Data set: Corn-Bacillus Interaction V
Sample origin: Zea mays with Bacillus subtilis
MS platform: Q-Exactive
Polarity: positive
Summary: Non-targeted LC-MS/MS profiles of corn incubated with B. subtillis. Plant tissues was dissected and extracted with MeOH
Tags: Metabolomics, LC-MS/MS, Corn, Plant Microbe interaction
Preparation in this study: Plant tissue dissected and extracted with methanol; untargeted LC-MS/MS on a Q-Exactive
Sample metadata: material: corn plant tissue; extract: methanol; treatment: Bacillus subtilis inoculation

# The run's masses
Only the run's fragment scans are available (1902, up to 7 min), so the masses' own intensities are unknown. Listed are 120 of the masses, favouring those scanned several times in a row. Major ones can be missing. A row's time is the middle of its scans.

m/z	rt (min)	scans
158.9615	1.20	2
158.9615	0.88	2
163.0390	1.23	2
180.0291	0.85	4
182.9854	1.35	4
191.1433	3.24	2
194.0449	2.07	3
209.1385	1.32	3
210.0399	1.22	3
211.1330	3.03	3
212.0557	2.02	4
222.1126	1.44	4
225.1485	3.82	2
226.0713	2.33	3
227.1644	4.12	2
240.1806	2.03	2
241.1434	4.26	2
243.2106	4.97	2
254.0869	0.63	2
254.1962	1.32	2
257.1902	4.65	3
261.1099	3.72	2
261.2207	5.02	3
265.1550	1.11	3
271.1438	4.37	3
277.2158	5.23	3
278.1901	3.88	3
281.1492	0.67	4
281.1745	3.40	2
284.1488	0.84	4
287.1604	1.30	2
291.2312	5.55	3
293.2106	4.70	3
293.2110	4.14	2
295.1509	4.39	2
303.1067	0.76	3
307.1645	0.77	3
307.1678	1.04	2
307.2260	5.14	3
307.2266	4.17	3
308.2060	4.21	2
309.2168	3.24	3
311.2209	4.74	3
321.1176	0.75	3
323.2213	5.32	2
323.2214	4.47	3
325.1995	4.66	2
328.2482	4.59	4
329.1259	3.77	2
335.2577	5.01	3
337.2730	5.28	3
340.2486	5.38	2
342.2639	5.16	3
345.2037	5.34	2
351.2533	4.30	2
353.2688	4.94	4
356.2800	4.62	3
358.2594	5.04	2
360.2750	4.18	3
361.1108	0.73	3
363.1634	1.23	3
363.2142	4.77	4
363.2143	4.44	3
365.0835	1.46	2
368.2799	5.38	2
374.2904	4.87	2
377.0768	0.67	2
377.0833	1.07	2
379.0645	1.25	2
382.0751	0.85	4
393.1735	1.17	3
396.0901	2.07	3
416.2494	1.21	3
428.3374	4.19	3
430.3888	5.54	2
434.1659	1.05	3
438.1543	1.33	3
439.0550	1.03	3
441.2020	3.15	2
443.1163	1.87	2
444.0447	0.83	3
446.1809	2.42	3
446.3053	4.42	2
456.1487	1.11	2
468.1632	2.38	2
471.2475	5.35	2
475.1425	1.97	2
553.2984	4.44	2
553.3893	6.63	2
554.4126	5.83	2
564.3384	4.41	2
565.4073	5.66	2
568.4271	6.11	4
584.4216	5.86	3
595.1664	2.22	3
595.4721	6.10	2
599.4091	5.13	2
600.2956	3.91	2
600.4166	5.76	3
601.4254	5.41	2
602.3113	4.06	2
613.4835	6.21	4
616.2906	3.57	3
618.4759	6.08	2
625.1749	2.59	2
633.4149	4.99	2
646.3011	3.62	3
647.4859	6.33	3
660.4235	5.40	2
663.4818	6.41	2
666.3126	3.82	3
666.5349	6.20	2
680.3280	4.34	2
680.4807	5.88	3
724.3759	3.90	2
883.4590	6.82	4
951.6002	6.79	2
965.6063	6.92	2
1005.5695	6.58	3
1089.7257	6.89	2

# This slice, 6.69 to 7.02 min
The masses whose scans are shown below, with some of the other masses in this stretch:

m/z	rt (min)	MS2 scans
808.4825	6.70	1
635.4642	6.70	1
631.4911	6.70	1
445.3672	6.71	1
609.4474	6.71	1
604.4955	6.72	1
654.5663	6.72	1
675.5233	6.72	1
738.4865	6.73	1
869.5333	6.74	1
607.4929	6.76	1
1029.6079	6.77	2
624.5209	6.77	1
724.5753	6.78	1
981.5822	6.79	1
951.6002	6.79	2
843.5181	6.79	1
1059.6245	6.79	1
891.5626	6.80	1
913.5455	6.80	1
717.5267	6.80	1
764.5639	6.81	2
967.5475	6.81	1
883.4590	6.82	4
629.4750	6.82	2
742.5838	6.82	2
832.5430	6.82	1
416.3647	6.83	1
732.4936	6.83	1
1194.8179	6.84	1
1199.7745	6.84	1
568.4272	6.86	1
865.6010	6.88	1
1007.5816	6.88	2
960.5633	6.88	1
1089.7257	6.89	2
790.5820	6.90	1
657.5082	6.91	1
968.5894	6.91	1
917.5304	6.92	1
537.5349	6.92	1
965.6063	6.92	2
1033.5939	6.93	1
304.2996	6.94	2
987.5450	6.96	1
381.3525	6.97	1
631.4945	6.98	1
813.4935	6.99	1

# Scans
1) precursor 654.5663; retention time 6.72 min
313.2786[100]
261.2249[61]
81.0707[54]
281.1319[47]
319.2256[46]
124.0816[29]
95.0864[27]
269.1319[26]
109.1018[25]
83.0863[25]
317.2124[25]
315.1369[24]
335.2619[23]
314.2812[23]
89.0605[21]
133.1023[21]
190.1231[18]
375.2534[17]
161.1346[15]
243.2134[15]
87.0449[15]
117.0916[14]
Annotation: Ion formula probably C39H76NO6+.

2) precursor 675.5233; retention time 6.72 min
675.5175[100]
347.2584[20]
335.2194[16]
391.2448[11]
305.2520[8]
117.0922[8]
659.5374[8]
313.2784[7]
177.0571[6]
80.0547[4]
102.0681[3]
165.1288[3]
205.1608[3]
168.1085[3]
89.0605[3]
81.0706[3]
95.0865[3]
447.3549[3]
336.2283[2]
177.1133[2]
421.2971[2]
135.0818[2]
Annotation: By mass alone: 95.0865 C7H11+, 89.0605 C4H9O2+, 81.0706 C6H9+.

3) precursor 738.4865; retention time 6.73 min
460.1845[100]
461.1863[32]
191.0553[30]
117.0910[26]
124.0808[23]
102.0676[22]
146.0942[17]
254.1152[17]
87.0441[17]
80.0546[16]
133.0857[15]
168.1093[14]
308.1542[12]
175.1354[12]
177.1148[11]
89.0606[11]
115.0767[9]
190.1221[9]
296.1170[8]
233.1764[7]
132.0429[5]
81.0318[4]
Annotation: By mass alone: 89.0606 C4H9O2+, 87.0441 C4H7O2+.

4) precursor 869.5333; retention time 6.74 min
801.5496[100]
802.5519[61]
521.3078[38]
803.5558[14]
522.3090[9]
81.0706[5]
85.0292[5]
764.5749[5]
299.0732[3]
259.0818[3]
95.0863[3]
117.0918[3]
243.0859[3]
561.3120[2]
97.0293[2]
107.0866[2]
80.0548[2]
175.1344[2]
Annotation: By mass alone: 85.0292 C4H5O2+, 81.0706 C6H9+.

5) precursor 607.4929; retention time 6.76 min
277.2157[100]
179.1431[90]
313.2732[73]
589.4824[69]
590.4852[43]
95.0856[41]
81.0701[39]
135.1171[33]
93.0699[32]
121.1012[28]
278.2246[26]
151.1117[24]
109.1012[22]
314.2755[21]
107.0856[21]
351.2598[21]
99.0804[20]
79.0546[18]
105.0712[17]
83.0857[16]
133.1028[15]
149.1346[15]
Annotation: Ion formula probably C37H67O6+.
Peak assignments:
  79.0546 C6H7+
  81.0701 C6H9+
  83.0857 C6H11+
  93.0699 C7H9+
  95.0856 C7H11+
  99.0804 C6H11O+
  107.0856 C8H11+
  109.1012 C8H13+
  135.1171 C10H15+
  151.1117 C10H15O+
  179.1431 C12H19O+
  277.2157 C18H29O2+
  278.2246 C18H30O2+•
  313.2732 C19H37O3+
  589.4824 C37H65O5+ loss of H2O

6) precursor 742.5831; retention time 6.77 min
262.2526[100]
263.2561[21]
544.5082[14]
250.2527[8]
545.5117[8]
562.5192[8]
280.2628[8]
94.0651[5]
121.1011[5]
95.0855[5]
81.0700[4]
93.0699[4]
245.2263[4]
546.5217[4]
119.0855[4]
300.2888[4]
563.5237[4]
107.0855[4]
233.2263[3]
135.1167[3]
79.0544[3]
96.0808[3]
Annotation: Lipid HexCer 36:2;O3 (C42H79NO9, [M+H]+); chains and positions are not fixed.
Peak assignments:
  81.0700 C6H9+
  93.0699 C7H9+
  94.0651 C6H8N+
  95.0855 C7H11+
  250.2527 C17H32N+
  262.2526 C18H32N+
  280.2628 C18H34NO+
  544.5082 C36H66NO2+
  545.5117 C33H69O5+
  562.5192 C36H68NO3+

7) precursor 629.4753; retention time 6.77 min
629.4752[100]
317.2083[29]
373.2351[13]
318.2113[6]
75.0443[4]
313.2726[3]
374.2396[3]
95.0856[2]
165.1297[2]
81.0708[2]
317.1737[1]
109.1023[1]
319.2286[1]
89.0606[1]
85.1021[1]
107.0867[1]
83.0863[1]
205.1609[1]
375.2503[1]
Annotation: Ion formula probably C37H66NaO6+.
Peak assignments:
  75.0443 C3H7O2+
  81.0708 C6H9+
  95.0856 C7H11+
  313.2726 C19H37O3+
  317.2083 C18H30NaO3+
  319.2286 C20H31O3+
  373.2351 C21H34NaO4+
  629.4752 precursor

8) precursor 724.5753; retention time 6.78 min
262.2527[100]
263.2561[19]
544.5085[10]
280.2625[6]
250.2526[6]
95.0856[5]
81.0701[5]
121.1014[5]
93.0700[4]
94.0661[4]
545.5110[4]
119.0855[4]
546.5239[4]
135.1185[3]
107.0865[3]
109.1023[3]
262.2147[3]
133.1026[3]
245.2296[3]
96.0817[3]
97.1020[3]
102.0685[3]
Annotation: Likely the lipid HexCer 36:3;O2 (C42H77NO8, [M+H]+).
Peak assignments:
  81.0701 C6H9+
  93.0700 C7H9+
  94.0661 C6H8N+
  95.0856 C7H11+
  250.2526 C17H32N+
  262.2527 C18H32N+
  280.2625 C18H34NO+
  544.5085 C36H66NO2+

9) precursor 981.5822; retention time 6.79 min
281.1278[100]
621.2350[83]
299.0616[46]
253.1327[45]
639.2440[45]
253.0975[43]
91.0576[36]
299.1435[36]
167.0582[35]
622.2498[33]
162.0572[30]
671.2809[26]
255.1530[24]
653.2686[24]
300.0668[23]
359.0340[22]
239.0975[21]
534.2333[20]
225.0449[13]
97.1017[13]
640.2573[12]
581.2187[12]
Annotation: By mass alone: 97.1017 C7H13+.

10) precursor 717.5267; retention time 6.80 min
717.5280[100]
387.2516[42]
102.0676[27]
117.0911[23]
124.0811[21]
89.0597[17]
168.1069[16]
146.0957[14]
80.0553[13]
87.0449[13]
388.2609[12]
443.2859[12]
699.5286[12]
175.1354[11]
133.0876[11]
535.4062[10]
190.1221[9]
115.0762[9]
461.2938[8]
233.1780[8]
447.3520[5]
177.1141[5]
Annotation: By mass alone: 146.0957 C10H12N+, 115.0762 C6H11O2+, 89.0597 C4H9O2+, 87.0449 C4H7O2+. Possible markers: 89.0597 (polyethylene glycol unit).

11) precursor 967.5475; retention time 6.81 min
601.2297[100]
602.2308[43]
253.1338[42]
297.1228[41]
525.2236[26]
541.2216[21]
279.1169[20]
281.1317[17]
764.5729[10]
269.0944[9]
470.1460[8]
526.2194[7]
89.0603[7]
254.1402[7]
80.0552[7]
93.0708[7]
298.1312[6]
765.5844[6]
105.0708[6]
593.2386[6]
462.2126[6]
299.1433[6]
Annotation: By mass alone: 105.0708 C8H9+, 93.0708 C7H9+, 89.0603 C4H9O2+.

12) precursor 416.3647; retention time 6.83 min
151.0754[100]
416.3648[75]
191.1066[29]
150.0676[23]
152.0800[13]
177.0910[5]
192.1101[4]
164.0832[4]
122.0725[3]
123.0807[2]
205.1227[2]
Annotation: Candidate ion formulas, none certain: C24H51NO2P+, score 0.10.

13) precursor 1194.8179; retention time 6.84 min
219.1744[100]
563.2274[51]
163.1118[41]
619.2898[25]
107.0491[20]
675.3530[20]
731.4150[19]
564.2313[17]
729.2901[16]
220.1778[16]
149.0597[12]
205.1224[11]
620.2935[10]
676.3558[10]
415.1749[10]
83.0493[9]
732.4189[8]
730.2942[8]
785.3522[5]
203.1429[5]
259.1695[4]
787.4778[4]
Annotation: [M+NH4]+ of C73H108O12, probably Antioxidant 1010, CC(C)(C)c1cc(CCC(=O)OCC(COC(=O)CCc2cc(C(C)(C)C)c(O)c(C(C)(C)C)c2)(COC(=O)CCc2cc(C(C)(C)C)c(O)c(C(C)(C)C)c2)COC(=O)CCc2cc(C(C)(C)C)c(O)c(C(C)(C)C)c2)cc(C(C)(C)C)c1O.
Chance of each structure for C73H108O12 [M+NH4]+:
  Antioxidant 1010, CC(C)(C)c1cc(CCC(=O)OCC(COC(=O)CCc2cc(C(C)(C)C)c(O)c(C(C)(C)C)c2)(COC(=O)CCc2cc(C(C)(C)C)c(O)c(C(C)(C)C)c2)COC(=O)CCc2cc(C(C)(C)C)c(O)c(C(C)(C)C)c2)cc(C(C)(C)C)c1O 0.84
  other 0.16
Peak assignments:
  83.0493 C5H7O+
  107.0491 C7H7O+ hydroxybenzyl
  149.0597 C9H9O2+
  163.1118 C11H15O+
  203.1429 C14H19O+
  205.1224 C13H17O2+
  219.1744 C15H23O+
  259.1695 C17H23O2+
  415.1749 C23H27O7+
  675.3530 C40H51O9+
  729.2901 C41H45O12+
  731.4150 C44H59O9+
  785.3522 C45H53O12+

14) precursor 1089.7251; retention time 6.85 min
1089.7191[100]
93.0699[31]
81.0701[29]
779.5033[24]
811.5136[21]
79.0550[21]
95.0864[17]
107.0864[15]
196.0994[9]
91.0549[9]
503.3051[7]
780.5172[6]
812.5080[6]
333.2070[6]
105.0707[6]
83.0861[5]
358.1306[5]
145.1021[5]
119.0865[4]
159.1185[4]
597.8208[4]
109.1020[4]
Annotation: By mass alone: 145.1021 C11H13+, 119.0865 C9H11+, 109.1020 C8H13+, 107.0864 C8H11+, 105.0707 C8H9+, 95.0864 C7H11+, 93.0699 C7H9+, 91.0549 C7H7+, 83.0861 C6H11+, 81.0701 C6H9+, 79.0550 C6H7+. Possible markers: 91.0549 (benzyl or tropylium).

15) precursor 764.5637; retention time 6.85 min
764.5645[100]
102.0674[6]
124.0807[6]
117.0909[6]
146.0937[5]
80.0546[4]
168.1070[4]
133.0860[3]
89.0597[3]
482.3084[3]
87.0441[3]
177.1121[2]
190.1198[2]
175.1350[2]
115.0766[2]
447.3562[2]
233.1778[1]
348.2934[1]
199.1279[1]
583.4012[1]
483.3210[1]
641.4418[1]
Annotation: Comes out with scan 6, and together they fit one molecule, C42H79NO9, as [M+H]+ there and [M+Na]+ here. Tentatively the lipid HexCer 36:2;O3 (C42H79NO9, [M+Na]+). A better scan would help confirm this.
Peak assignments:
  87.0441 C4H7O2+
  117.0909 C6H13O2+
  146.0937 C8H13NNa+
  175.1350 C12H17N+•
  190.1198 C10H17NNaO+
  233.1778 C15H23NO+•
  483.3210 C26H45NO7+•
  764.5645 precursor

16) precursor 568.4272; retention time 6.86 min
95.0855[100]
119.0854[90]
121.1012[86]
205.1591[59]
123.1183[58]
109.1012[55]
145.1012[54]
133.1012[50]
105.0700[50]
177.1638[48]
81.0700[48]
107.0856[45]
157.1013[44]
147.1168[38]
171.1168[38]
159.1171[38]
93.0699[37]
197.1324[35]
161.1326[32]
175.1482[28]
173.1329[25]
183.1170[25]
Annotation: By mass alone: 173.1329 C13H17+, 171.1168 C13H15+, 161.1326 C12H17+, 159.1171 C12H15+, 157.1013 C12H13+, 147.1168 C11H15+, 145.1012 C11H13+, 119.0854 C9H11+, 109.1012 C8H13+, 107.0856 C8H11+, 105.0700 C8H9+, 95.0855 C7H11+, 93.0699 C7H9+, 81.0700 C6H9+.

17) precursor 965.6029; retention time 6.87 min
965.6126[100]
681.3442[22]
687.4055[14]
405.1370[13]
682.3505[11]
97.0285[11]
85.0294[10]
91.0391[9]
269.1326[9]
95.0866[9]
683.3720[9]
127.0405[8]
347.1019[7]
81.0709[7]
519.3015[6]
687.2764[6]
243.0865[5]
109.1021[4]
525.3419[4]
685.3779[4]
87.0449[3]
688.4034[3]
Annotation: Ion formula probably C51H91NaO13P+. A better scan would help confirm this.
Peak assignments:
  85.0294 C4H5O2+
  87.0449 C4H7O2+
  91.0391 C3H7O3+
  97.0285 C5H5O2+
  109.1021 C8H13+
  243.0865 C11H15O6+
  269.1326 C21H17+
  347.1019 C16H21NaO5P+
  965.6126 precursor

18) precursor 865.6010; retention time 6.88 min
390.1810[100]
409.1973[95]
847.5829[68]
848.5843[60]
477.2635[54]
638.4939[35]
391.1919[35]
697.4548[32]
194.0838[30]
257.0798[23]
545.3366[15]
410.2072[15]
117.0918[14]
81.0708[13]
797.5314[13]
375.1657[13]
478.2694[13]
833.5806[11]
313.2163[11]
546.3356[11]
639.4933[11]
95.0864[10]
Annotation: By mass alone: 117.0918 C6H13O2+, 95.0864 C7H11+, 81.0708 C6H9+.

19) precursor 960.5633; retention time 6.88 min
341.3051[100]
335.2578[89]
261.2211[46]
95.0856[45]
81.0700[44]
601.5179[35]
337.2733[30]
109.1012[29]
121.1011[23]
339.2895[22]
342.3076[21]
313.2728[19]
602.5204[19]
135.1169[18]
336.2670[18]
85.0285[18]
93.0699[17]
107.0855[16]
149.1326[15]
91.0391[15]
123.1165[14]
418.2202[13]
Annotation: By mass alone: 149.1326 C11H17+, 135.1169 C10H15+, 123.1165 C9H15+, 109.1012 C8H13+, 107.0855 C8H11+, 95.0856 C7H11+, 93.0699 C7H9+, 91.0391 C3H7O3+, 85.0285 C4H5O2+, 81.0700 C6H9+.

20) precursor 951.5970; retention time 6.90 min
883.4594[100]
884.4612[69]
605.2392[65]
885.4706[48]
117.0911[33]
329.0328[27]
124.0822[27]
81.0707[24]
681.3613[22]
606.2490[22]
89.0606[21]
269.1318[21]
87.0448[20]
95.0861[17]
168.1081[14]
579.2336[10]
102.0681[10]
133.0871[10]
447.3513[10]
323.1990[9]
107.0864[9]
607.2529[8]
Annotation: By mass alone: 107.0864 C8H11+, 95.0861 C7H11+, 89.0606 C4H9O2+, 87.0448 C4H7O2+, 81.0707 C6H9+. Possible markers: 89.0606 (polyethylene glycol unit).

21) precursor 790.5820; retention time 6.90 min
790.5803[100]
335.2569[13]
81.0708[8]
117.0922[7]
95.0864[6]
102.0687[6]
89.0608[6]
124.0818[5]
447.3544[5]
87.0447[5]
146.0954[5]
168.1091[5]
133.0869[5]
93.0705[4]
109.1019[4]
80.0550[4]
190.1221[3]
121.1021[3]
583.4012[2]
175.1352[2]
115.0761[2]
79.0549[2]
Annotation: Tentatively the lipid HexCer 38:3;O3 (C44H81NO9, [M+Na]+). Another ion of the same compound would help confirm this.
Peak assignments:
  79.0549 C6H7+
  81.0708 C6H9+
  87.0447 C4H7O2+
  93.0705 C7H9+
  95.0864 C7H11+
  109.1019 C8H13+
  115.0761 C6H11O2+
  146.0954 C10H12N+
  175.1352 C12H17N+•
  190.1221 C12H16NO+
  790.5803 precursor

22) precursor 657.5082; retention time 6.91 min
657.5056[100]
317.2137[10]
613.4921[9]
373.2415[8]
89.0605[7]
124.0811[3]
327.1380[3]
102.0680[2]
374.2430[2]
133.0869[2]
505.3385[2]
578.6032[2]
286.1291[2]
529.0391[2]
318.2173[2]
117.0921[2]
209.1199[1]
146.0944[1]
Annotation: Ion formula probably C39H70NaO6+. A better scan would help confirm this.

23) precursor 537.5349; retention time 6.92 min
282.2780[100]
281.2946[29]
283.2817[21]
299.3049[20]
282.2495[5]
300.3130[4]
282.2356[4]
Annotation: Tentatively N-[2-(hexadecanoylamino)ethyl]hexadecanamide, CCCCCCCCCCCCCCCC(=O)NCCNC(=O)CCCCCCCCCCCCCCC or a related isomer (C34H68N2O2, [M+H]+). Likely class: Fatty Acyls.
Peak assignments:
  281.2946 C18H37N2+
  282.2780 C18H36NO+
  299.3049 C18H39N2O+

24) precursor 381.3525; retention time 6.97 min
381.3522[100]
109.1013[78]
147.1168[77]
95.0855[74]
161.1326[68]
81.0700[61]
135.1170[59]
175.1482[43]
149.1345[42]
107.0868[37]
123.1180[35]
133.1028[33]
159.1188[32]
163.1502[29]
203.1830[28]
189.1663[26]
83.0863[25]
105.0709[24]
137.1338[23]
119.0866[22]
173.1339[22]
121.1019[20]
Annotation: Ion formula C28H45+; adduct and structure open. Likely class: Steroids and steroid derivatives.
Peak assignments:
  81.0700 C6H9+
  83.0863 C6H11+
  95.0855 C7H11+
  105.0709 C8H9+
  109.1013 C8H13+
  135.1170 C10H15+
  147.1168 C11H15+
  161.1326 C12H17+
  175.1482 C13H19+
  381.3522 precursor

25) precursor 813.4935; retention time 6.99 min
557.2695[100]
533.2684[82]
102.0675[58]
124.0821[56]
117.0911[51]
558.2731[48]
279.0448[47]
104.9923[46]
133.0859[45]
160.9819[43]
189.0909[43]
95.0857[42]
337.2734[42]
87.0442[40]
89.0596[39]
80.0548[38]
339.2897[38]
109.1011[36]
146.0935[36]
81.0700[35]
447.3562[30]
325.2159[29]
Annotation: By mass alone: 109.1011 C8H13+, 95.0857 C7H11+, 89.0596 C4H9O2+, 87.0442 C4H7O2+, 81.0700 C6H9+. Possible markers: 89.0596 (polyethylene glycol unit).

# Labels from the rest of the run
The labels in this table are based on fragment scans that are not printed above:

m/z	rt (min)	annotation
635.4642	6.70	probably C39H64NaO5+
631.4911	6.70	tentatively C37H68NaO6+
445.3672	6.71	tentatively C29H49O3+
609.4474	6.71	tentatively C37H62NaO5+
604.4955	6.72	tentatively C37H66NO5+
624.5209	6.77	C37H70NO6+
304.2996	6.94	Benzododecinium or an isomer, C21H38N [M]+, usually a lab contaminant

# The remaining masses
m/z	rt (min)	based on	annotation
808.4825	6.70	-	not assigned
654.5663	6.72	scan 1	tentatively C39H76NO6+
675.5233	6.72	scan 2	not assigned
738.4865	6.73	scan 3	not assigned
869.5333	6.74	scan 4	not assigned
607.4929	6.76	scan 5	tentatively C37H67O6+
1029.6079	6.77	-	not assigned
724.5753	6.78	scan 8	likely HexCer 36:3;O2, C42H77NO8 [M+H]+
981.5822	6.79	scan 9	not assigned
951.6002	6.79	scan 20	not assigned
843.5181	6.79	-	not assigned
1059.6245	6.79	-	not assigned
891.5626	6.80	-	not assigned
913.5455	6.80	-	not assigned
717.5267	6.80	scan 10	not assigned
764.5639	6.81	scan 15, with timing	probably [M+Na]+ of the molecule that gives 742.5838 (HexCer 36:2;O3)
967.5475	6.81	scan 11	not assigned
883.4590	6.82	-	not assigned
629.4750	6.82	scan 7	tentatively C37H66NaO6+
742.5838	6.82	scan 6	HexCer 36:2;O3, C42H79NO9 [M+H]+
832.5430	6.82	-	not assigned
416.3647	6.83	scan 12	not assigned
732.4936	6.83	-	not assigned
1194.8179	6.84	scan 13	likely Antioxidant 1010, C73H108O12 [M+NH4]+, usually a lab contaminant
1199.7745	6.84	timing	probably [M+Na]+ of the molecule that gives 1194.8179 (likely Antioxidant 1010), usually a lab contaminant
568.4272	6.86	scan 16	not assigned
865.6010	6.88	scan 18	not assigned
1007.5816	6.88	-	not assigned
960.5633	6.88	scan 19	not assigned
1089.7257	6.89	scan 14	not assigned
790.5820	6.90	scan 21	tentatively HexCer 38:3;O3, C44H81NO9 [M+Na]+
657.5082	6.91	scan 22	tentatively C39H70NaO6+
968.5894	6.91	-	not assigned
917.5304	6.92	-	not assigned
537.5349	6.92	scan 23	tentatively N-[2-(hexadecanoylamino)ethyl]hexadecanamide or an isomer, C34H68N2O2 [M+H]+, usually a lab contaminant
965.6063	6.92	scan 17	tentatively C51H91NaO13P+
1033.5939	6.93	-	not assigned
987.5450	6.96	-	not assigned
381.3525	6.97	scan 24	C28H45+
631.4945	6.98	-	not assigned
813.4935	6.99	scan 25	not assigned

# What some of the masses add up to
- At 6.82 min, 2 masses probably come from one molecule, HexCer 36:2;O3 (C42H79NO9): 742.5838 [M+H]+ and 764.5639 [M+Na]+.
- At 6.84 min, 2 masses probably come from one molecule, likely Antioxidant 1010 (C73H108O12), usually a lab contaminant: 1194.8179 [M+NH4]+ and 1199.7745 [M+Na]+.